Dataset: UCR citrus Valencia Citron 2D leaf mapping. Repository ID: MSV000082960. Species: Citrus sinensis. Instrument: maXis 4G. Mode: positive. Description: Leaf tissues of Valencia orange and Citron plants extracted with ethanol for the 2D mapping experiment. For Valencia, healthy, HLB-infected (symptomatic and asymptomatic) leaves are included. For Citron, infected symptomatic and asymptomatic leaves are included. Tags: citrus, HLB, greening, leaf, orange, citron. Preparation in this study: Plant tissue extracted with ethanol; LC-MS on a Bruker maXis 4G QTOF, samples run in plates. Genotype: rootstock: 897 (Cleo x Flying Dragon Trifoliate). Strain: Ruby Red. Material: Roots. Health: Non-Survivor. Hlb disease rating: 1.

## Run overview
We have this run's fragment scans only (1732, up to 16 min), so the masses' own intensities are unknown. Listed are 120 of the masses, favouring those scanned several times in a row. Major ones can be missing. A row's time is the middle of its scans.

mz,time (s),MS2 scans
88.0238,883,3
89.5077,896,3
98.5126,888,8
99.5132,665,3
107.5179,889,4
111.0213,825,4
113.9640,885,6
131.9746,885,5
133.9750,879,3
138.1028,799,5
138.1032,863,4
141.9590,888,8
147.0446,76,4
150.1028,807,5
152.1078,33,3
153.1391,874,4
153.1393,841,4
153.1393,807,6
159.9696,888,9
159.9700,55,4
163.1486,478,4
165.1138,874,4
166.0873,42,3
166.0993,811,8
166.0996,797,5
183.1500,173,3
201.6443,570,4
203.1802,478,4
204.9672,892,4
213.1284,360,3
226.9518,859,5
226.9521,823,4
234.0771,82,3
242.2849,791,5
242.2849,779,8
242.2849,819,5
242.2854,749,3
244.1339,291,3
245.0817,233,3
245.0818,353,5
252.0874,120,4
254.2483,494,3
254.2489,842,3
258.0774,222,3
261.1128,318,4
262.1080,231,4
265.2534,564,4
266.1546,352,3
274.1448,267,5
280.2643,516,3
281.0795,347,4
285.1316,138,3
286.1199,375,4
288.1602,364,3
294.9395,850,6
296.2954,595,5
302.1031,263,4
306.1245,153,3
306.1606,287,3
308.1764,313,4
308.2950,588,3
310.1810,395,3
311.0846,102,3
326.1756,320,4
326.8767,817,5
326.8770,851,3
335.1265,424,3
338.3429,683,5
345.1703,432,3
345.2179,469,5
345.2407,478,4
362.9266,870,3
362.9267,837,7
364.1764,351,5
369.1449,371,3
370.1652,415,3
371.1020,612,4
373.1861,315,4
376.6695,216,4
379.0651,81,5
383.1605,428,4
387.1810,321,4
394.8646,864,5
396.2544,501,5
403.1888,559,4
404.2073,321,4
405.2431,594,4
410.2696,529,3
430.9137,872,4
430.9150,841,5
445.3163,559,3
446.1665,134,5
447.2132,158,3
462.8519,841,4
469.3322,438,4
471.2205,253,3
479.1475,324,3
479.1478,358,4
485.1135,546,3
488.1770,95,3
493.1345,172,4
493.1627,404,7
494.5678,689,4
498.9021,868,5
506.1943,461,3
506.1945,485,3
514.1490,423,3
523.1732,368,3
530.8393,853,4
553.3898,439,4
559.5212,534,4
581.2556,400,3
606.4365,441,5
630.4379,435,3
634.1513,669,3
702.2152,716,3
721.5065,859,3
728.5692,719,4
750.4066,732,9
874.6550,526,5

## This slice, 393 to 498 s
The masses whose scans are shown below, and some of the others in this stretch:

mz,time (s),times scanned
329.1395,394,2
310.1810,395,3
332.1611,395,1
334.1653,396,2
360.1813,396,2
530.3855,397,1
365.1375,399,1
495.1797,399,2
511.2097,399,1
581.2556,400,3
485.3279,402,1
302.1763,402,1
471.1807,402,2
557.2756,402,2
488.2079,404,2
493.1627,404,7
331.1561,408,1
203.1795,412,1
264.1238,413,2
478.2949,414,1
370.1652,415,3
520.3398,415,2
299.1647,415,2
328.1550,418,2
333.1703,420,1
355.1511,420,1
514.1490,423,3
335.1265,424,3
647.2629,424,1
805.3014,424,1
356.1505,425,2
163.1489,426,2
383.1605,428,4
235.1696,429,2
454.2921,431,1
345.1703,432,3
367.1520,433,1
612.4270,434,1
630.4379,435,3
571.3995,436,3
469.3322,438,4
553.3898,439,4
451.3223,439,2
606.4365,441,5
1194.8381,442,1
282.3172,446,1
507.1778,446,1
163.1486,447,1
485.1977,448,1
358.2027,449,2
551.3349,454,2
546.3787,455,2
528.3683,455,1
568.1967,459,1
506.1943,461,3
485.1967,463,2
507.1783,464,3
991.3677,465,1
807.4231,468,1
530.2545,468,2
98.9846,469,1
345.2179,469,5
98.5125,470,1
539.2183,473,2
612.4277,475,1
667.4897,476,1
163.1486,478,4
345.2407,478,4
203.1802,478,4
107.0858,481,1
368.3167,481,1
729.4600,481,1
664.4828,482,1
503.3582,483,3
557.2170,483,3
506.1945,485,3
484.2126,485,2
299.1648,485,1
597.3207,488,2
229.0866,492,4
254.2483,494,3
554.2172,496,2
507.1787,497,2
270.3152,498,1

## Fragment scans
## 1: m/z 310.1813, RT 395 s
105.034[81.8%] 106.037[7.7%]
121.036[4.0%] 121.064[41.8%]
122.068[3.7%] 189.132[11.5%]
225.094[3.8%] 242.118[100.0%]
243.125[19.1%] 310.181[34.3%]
Fragment formulas: 242.118 C15H16NO2+, 105.034 C7H5O+. Composition C20H24NO2+; not identified further.

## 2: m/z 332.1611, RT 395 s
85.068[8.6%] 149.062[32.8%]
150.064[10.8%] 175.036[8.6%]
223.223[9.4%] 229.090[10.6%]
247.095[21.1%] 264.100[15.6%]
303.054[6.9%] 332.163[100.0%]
Mass differences fit C5H8 to 264.100. Composition C20H23NNaO2+; not identified further. Another ion of the same compound would help confirm this.

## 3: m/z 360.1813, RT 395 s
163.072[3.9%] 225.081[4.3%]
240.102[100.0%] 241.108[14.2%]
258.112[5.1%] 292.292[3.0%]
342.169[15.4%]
Mass differences fit H2O to 342.169. Fragments: 342.169 C20H24NO4+, 240.102 C15H14NO2+. Ion C20H26NO5+, likely [M+H]+ of C20H25NO5; structure open.

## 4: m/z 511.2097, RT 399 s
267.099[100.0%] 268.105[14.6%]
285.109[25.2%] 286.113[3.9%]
Tentative composition C30H32NaO6+.

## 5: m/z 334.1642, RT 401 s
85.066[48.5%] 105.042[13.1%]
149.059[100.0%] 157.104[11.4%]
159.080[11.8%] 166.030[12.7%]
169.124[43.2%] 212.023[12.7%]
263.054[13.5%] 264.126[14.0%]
Fragment formulas: 159.080 C11H11O+, 149.059 C9H9O2+, 85.066 C5H9O+. Tentative composition C18H24NO5+.

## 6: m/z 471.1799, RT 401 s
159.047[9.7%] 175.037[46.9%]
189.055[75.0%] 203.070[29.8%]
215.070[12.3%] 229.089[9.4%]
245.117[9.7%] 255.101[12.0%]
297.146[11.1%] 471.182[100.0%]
Peaks explained: 189.055 C11H9O3+, 175.037 C10H7O3+. Ion C29H27O6+, likely [M+H]+ of C29H26O6; structure open.

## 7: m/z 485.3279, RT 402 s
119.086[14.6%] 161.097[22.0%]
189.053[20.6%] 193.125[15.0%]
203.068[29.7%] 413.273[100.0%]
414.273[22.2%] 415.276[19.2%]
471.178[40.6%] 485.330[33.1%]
Tentative composition C30H45O5+. Much of the strong signal is not assigned to this ion.

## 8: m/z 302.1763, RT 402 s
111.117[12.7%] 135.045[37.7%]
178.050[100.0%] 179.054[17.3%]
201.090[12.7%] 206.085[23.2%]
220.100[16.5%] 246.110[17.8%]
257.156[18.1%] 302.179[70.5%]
Mass differences fit CH3NO to 257.156. Fragments with one fitting formula: 111.117 C8H15+. Candidate ion formulas, none certain: C18H24NO3+, score 0.48.

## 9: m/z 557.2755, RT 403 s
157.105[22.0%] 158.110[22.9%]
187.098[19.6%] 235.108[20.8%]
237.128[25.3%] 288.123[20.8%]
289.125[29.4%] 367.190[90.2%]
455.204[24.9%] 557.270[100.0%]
Tentative composition C29H42NaO9+. A better scan would help confirm this.
Chance of each structure for C29H42O9 [M+Na]+:
esculentin B, C=CC(C)=CCC1(C)C(C)C(O)C(O)C23C(=CC(OC(=O)CC(C)C)CC12)C(OC(C)=O)OC3OC(C)=O, p=0.10
other, p=0.90

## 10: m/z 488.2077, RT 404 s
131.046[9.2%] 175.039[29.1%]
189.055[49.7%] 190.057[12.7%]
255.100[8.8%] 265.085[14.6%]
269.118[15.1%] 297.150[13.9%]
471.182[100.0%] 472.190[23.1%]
Appears at about the same time as scan 6, and the two masses fit one molecule, C29H26O6, as [M+H]+ there and [M+NH4]+ here. The ion is then C29H30NO6+.

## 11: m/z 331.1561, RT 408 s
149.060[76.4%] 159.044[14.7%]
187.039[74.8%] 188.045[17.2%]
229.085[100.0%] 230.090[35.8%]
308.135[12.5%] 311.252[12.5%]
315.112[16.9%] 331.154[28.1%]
Peaks explained: 229.085 C14H13O3+, 187.039 C11H7O3+, 149.060 C9H9O2+. Tentative composition C19H23O5+.

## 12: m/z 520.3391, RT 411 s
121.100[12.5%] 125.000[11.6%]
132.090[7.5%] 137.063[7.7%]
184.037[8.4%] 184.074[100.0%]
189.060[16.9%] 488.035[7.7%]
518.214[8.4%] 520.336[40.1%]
Assigned ions: 184.037 C4H11NO5P+, 125.000 C2H6O4P+, 121.100 C9H13+. Ion C26H51NO7P+, likely [M+H]+ of C26H50NO7P; structure open.

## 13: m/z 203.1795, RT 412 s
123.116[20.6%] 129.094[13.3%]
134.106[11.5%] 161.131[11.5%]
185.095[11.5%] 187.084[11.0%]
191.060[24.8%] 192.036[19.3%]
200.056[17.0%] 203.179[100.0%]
Mass differences fit C3H6 to 161.131. Composition C15H23+; not identified further. A better scan would help confirm this.

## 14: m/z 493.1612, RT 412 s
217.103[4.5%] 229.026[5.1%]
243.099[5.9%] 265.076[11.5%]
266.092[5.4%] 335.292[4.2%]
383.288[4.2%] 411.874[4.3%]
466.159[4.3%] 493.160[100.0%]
Elutes with scan 6, and together they fit one molecule, C29H26O6, as [M+H]+ there and [M+Na]+ here. The ion is then C29H26NaO6+.

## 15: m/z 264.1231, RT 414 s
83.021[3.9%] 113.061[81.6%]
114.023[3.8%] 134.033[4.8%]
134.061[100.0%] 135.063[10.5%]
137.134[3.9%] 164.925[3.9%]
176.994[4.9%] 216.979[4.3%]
Fragments: 134.061 C8H8NO+, 113.061 C6H9O2+. Ion C14H18NO4+, likely [M+H]+ of C14H17NO4; structure open.

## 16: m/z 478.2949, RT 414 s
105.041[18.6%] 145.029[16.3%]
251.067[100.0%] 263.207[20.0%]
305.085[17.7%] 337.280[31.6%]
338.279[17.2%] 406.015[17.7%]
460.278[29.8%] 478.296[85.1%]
A weak lead: LPE 18:2, C23H44NO7P, [M+H]+. A better scan would help confirm this.

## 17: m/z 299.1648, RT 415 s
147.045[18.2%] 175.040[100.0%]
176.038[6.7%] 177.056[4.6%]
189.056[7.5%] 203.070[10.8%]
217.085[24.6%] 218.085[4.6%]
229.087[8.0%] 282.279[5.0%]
Assigned product ions: 217.085 C13H13O3+, 203.070 C12H11O3+, 175.040 C10H7O3+, 147.045 C9H7O2+. Ion C19H23O3+, likely [M+H]+ of C19H22O3; structure open.
Chance of each structure for C19H22O3 [M+H]+:
ostruthin, CC(C)=CCCC(C)=CCc1cc2ccc(=O)oc2cc1O, p=0.27
8-geranylumbelliferone, CC(C)=CCCC(C)=CCc1c(O)ccc2ccc(=O)oc12, p=0.20
other, p=0.53

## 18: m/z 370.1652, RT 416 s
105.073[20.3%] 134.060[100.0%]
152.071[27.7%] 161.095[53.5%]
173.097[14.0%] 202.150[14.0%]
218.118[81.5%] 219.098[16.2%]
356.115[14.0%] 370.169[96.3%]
Not annotated.

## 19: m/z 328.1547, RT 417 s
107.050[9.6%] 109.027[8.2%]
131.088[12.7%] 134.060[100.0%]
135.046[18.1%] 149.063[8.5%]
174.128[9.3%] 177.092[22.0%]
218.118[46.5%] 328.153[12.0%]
Ion C19H22NO4+, likely [M+H]+ of C19H21NO4; structure open. A better scan would help confirm this.

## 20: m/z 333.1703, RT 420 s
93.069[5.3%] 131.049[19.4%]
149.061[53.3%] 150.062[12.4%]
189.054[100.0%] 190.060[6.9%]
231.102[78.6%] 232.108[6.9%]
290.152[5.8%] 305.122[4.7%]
Fragments: 231.102 C14H15O3+, 189.054 C11H9O3+, 149.061 C9H9O2+, 131.049 C9H7O+, 93.069 C7H9+. Ion C19H25O5+, likely [M+H]+ of C19H24O5; structure open.

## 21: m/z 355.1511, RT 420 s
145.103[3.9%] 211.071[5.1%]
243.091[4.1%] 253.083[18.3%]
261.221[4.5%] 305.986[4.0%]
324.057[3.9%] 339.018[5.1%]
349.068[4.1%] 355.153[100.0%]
Appears at about the same time as scan 20, and the two masses fit one molecule, C19H24O5, as [M+H]+ there and [M+Na]+ here. So this ion is probably C19H24NaO5+.

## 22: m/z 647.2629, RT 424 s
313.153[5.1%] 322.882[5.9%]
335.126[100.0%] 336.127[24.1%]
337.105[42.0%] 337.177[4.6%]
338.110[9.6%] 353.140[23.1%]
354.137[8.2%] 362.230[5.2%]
Composition C38H40NaO8+; not identified further. Class: Coumarins and derivatives.

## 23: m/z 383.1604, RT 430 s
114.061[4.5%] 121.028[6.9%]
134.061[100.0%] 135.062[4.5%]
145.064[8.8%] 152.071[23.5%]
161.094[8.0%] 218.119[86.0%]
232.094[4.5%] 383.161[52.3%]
Fragments: 218.119 C13H16NO2+, 152.071 C8H10NO2+, 145.064 C10H9O+, 134.061 C8H8NO+, 121.028 C7H5O2+. Ion C21H23N2O5+, likely [M+H]+ of C21H22N2O5; structure open.

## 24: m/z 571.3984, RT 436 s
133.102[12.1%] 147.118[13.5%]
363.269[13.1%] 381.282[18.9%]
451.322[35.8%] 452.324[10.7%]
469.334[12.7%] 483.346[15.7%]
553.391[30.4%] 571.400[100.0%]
Assigned ions: 553.391 C35H53O5+, 451.322 C30H43O3+. Composition C35H55O6+; not identified further.

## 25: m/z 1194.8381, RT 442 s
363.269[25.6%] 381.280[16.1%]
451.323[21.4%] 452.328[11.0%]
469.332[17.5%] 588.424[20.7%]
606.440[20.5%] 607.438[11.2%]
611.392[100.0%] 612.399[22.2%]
Tentative composition C70H116NO14+. Another ion of the same compound would help confirm this. Much of the strong signal is not assigned to this ion.

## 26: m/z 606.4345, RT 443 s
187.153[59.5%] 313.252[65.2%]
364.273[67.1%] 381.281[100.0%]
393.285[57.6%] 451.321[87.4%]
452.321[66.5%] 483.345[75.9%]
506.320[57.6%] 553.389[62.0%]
Assigned ions: 553.389 C35H53O5+, 393.285 C20H41O7+, 381.281 C19H41O7+, 313.252 C22H33O+. Tentative composition C35H60NO7+. Much of the strong signal is not assigned to this ion.

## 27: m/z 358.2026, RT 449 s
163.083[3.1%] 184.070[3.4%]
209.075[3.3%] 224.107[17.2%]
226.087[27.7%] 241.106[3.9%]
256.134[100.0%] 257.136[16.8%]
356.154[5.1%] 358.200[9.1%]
Assigned product ions: 256.134 C16H18NO2+, 226.087 C14H12NO2+, 224.107 C15H14NO+. Composition C21H28NO4+; not identified further.

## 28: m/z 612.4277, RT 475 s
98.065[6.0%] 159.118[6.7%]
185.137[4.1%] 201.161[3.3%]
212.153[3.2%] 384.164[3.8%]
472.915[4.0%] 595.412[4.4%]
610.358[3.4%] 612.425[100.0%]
Tentative composition C37H58NO6+. A better scan would help confirm this.

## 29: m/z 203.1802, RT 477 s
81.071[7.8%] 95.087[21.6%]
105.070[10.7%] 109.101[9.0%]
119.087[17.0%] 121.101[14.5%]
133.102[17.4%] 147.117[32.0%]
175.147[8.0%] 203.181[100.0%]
Assigned product ions: 147.117 C11H15+, 133.102 C10H13+, 121.101 C9H13+, 95.087 C7H11+. Composition C15H23+; not identified further.

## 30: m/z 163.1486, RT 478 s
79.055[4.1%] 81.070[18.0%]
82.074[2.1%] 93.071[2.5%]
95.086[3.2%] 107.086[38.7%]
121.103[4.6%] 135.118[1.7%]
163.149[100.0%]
Composition C12H19+; not identified further.

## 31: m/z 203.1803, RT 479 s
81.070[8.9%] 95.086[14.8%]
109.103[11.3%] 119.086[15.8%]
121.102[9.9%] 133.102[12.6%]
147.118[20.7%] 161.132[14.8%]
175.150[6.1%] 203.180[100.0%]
Fragments: 147.118 C11H15+, 119.086 C9H11+. Composition C15H23+; not identified further.

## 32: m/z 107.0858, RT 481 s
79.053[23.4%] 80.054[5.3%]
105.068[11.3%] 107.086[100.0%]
Composition C8H11+; not identified further.

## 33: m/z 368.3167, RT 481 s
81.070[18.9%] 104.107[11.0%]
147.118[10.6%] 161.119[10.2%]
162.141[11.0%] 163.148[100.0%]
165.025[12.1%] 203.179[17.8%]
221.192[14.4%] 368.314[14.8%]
Composition C22H42NO3+; not identified further.

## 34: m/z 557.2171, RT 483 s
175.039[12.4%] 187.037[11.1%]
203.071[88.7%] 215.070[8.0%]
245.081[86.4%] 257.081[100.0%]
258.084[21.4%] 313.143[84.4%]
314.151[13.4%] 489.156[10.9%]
Peaks explained: 257.081 C15H13O4+, 203.071 C12H11O3+. Ion C33H33O8+, likely [M+H]+ of C33H32O8; structure open. Class: Coumarins and derivatives.
Chance of each structure for C33H32O8 [M+H]+:
C=CC(C)(C)c1c2c(c(OC3c4c(ccc5ccc(=O)oc45)OC(C)(C)C3O)c3ccc(=O)oc13)C=CC(C)(C)O2, p=0.19
other, p=0.81

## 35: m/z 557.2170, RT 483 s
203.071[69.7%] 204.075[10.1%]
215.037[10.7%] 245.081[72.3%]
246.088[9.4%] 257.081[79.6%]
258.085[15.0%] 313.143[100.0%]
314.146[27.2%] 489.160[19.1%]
Fragments: 313.143 C19H21O4+, 257.081 C15H13O4+, 245.081 C14H13O4+. Ion C33H33O8+, likely [M+H]+ of C33H32O8; structure open.
Chance of each structure for C33H32O8 [M+H]+:
C=CC(C)(C)c1c2c(c(OC3c4c(ccc5ccc(=O)oc45)OC(C)(C)C3O)c3ccc(=O)oc13)C=CC(C)(C)O2, p=0.19
other, p=0.81

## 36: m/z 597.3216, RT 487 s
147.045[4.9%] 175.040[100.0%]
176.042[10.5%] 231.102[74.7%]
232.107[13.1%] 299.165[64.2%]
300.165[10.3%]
Assigned ions: 299.165 C19H23O3+, 231.102 C14H15O3+, 175.040 C10H7O3+. Composition C38H45O6+; not identified further.

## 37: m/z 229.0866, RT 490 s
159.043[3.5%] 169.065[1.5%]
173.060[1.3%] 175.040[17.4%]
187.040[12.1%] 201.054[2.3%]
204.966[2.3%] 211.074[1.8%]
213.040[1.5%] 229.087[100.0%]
Assigned product ions: 187.040 C11H7O3+, 175.040 C10H7O3+, 159.043 C10H7O2+. Composition C14H13O3+; not identified further.

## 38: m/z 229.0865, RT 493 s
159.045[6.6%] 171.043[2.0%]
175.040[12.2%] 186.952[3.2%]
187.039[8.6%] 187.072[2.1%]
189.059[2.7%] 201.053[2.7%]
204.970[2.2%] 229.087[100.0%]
Assigned product ions: 201.053 C12H9O3+, 187.039 C11H7O3+, 175.040 C10H7O3+, 171.043 C11H7O2+, 159.045 C10H7O2+. Composition C14H13O3+; not identified further.

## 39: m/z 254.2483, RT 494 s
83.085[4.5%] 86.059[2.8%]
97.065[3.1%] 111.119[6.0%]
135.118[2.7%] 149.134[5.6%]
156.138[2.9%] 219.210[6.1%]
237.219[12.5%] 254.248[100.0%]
Mass differences fit H2O + NH3 to 219.210. Assigned ions: 237.219 C16H29O+, 219.210 C16H27+. A weak lead: FA 16:1 amide, C16H31NO, [M+H]+.

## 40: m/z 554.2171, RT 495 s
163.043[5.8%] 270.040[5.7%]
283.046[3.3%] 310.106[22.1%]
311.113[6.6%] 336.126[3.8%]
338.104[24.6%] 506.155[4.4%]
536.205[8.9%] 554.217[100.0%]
Mass differences fit H2O to 536.205. Candidate ion formulas, none certain: C25H36N3O9S+, score 0.21.

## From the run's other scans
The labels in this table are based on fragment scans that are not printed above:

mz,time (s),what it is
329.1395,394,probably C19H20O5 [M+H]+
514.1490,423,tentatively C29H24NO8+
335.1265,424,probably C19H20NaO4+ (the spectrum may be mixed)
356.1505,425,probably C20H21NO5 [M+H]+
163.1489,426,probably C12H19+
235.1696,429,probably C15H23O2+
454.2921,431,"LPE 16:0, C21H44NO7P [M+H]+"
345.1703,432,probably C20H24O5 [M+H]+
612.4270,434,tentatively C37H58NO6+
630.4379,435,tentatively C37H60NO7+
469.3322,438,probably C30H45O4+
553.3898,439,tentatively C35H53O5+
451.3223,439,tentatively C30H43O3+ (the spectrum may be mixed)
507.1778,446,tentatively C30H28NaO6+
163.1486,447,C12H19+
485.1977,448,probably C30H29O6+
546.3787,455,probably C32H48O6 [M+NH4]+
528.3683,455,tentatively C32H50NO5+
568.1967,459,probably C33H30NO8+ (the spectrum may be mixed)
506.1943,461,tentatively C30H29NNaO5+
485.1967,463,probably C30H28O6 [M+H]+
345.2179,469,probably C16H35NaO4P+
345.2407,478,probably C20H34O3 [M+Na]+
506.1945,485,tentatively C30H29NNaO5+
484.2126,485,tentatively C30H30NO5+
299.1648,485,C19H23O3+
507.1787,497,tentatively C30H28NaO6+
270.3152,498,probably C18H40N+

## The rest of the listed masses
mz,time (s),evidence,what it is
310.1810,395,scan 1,C20H24NO2+
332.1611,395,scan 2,probably C20H23NNaO2+
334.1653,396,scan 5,tentatively C18H24NO5+
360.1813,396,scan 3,probably C20H25NO5 [M+H]+
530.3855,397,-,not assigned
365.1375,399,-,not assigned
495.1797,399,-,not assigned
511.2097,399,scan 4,tentatively C30H32NaO6+
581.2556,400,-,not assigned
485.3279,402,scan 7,tentatively C30H45O5+ (the spectrum may be mixed)
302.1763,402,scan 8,not assigned
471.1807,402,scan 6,probably C29H26O6 [M+H]+
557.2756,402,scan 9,tentatively C29H42NaO9+
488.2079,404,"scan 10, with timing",probably [M+NH4]+ of the molecule that gives 471.1807 (C29H26O6)
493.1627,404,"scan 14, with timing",probably [M+Na]+ of the molecule that gives 471.1807 (C29H26O6)
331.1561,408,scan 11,tentatively C19H23O5+
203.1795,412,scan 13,probably C15H23+
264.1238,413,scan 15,probably C14H17NO4 [M+H]+
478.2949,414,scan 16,"tentatively LPE 18:2, C23H44NO7P [M+H]+"
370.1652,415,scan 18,not assigned
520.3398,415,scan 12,probably C26H50NO7P [M+H]+
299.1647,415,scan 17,probably C19H22O3 [M+H]+
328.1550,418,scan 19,probably C19H21NO4 [M+H]+
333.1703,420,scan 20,probably C19H24O5 [M+H]+
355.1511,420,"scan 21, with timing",probably [M+Na]+ of the molecule that gives 333.1703 (C19H24O5)
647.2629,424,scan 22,C38H40NaO8+
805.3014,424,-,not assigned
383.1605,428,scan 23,probably C21H22N2O5 [M+H]+
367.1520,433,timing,probably [M+Na]+ of the molecule that gives 345.1703 (C20H24O5)
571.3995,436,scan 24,C35H55O6+
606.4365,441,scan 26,tentatively C35H60NO7+ (the spectrum may be mixed)
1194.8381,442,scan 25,tentatively C70H116NO14+ (the spectrum may be mixed)
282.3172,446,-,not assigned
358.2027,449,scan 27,C21H28NO4+
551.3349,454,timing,probably [M+Na]+ of the molecule that gives 546.3787 (C32H48O6)
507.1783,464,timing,probably [M+Na]+ of the molecule that gives 485.1967 (C30H28O6)
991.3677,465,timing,probably [2M+Na]+ of the molecule that gives 485.1967 (C30H28O6)
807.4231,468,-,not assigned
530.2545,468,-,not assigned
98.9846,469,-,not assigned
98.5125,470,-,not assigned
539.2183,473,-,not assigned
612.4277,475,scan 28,tentatively C37H58NO6+
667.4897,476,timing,probably [2M+Na]+ of the molecule that gives 345.2407 (C20H34O3)
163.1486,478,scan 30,C12H19+
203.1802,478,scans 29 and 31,C15H23+
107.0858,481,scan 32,C8H11+
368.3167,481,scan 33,C22H42NO3+
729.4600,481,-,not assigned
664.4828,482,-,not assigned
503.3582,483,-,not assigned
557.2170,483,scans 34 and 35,probably C33H32O8 [M+H]+
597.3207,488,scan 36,C38H45O6+
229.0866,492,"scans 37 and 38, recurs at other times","C14H13O3+ (perhaps background, or a peak's tail)"
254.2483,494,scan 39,"tentatively FA 16:1 amide, C16H31NO [M+H]+, usually a lab contaminant"
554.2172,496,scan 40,not assigned

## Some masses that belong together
- At 402 s, 3 masses probably come from one molecule, C29H26O6: 471.1807 [M+H]+, 493.1627 [M+Na]+ and 488.2079 [M+NH4]+.
- At 420 s, 2 masses probably come from one molecule, C19H24O5: 333.1703 [M+H]+ and 355.1511 [M+Na]+.
- At 432 s, 2 masses probably come from one molecule, C20H24O5: 345.1703 [M+H]+ and 367.1520 [M+Na]+.
- At 455 s, 2 masses probably come from one molecule, C32H48O6: 546.3787 [M+NH4]+ and 551.3349 [M+Na]+.
- At 463 s, 3 masses probably come from one molecule, C30H28O6: 485.1967 [M+H]+, 507.1783 [M+Na]+ and 991.3677 [2M+Na]+.
- At 478 s, 2 masses probably come from one molecule, C20H34O3: 345.2407 [M+Na]+ and 667.4897 [2M+Na]+.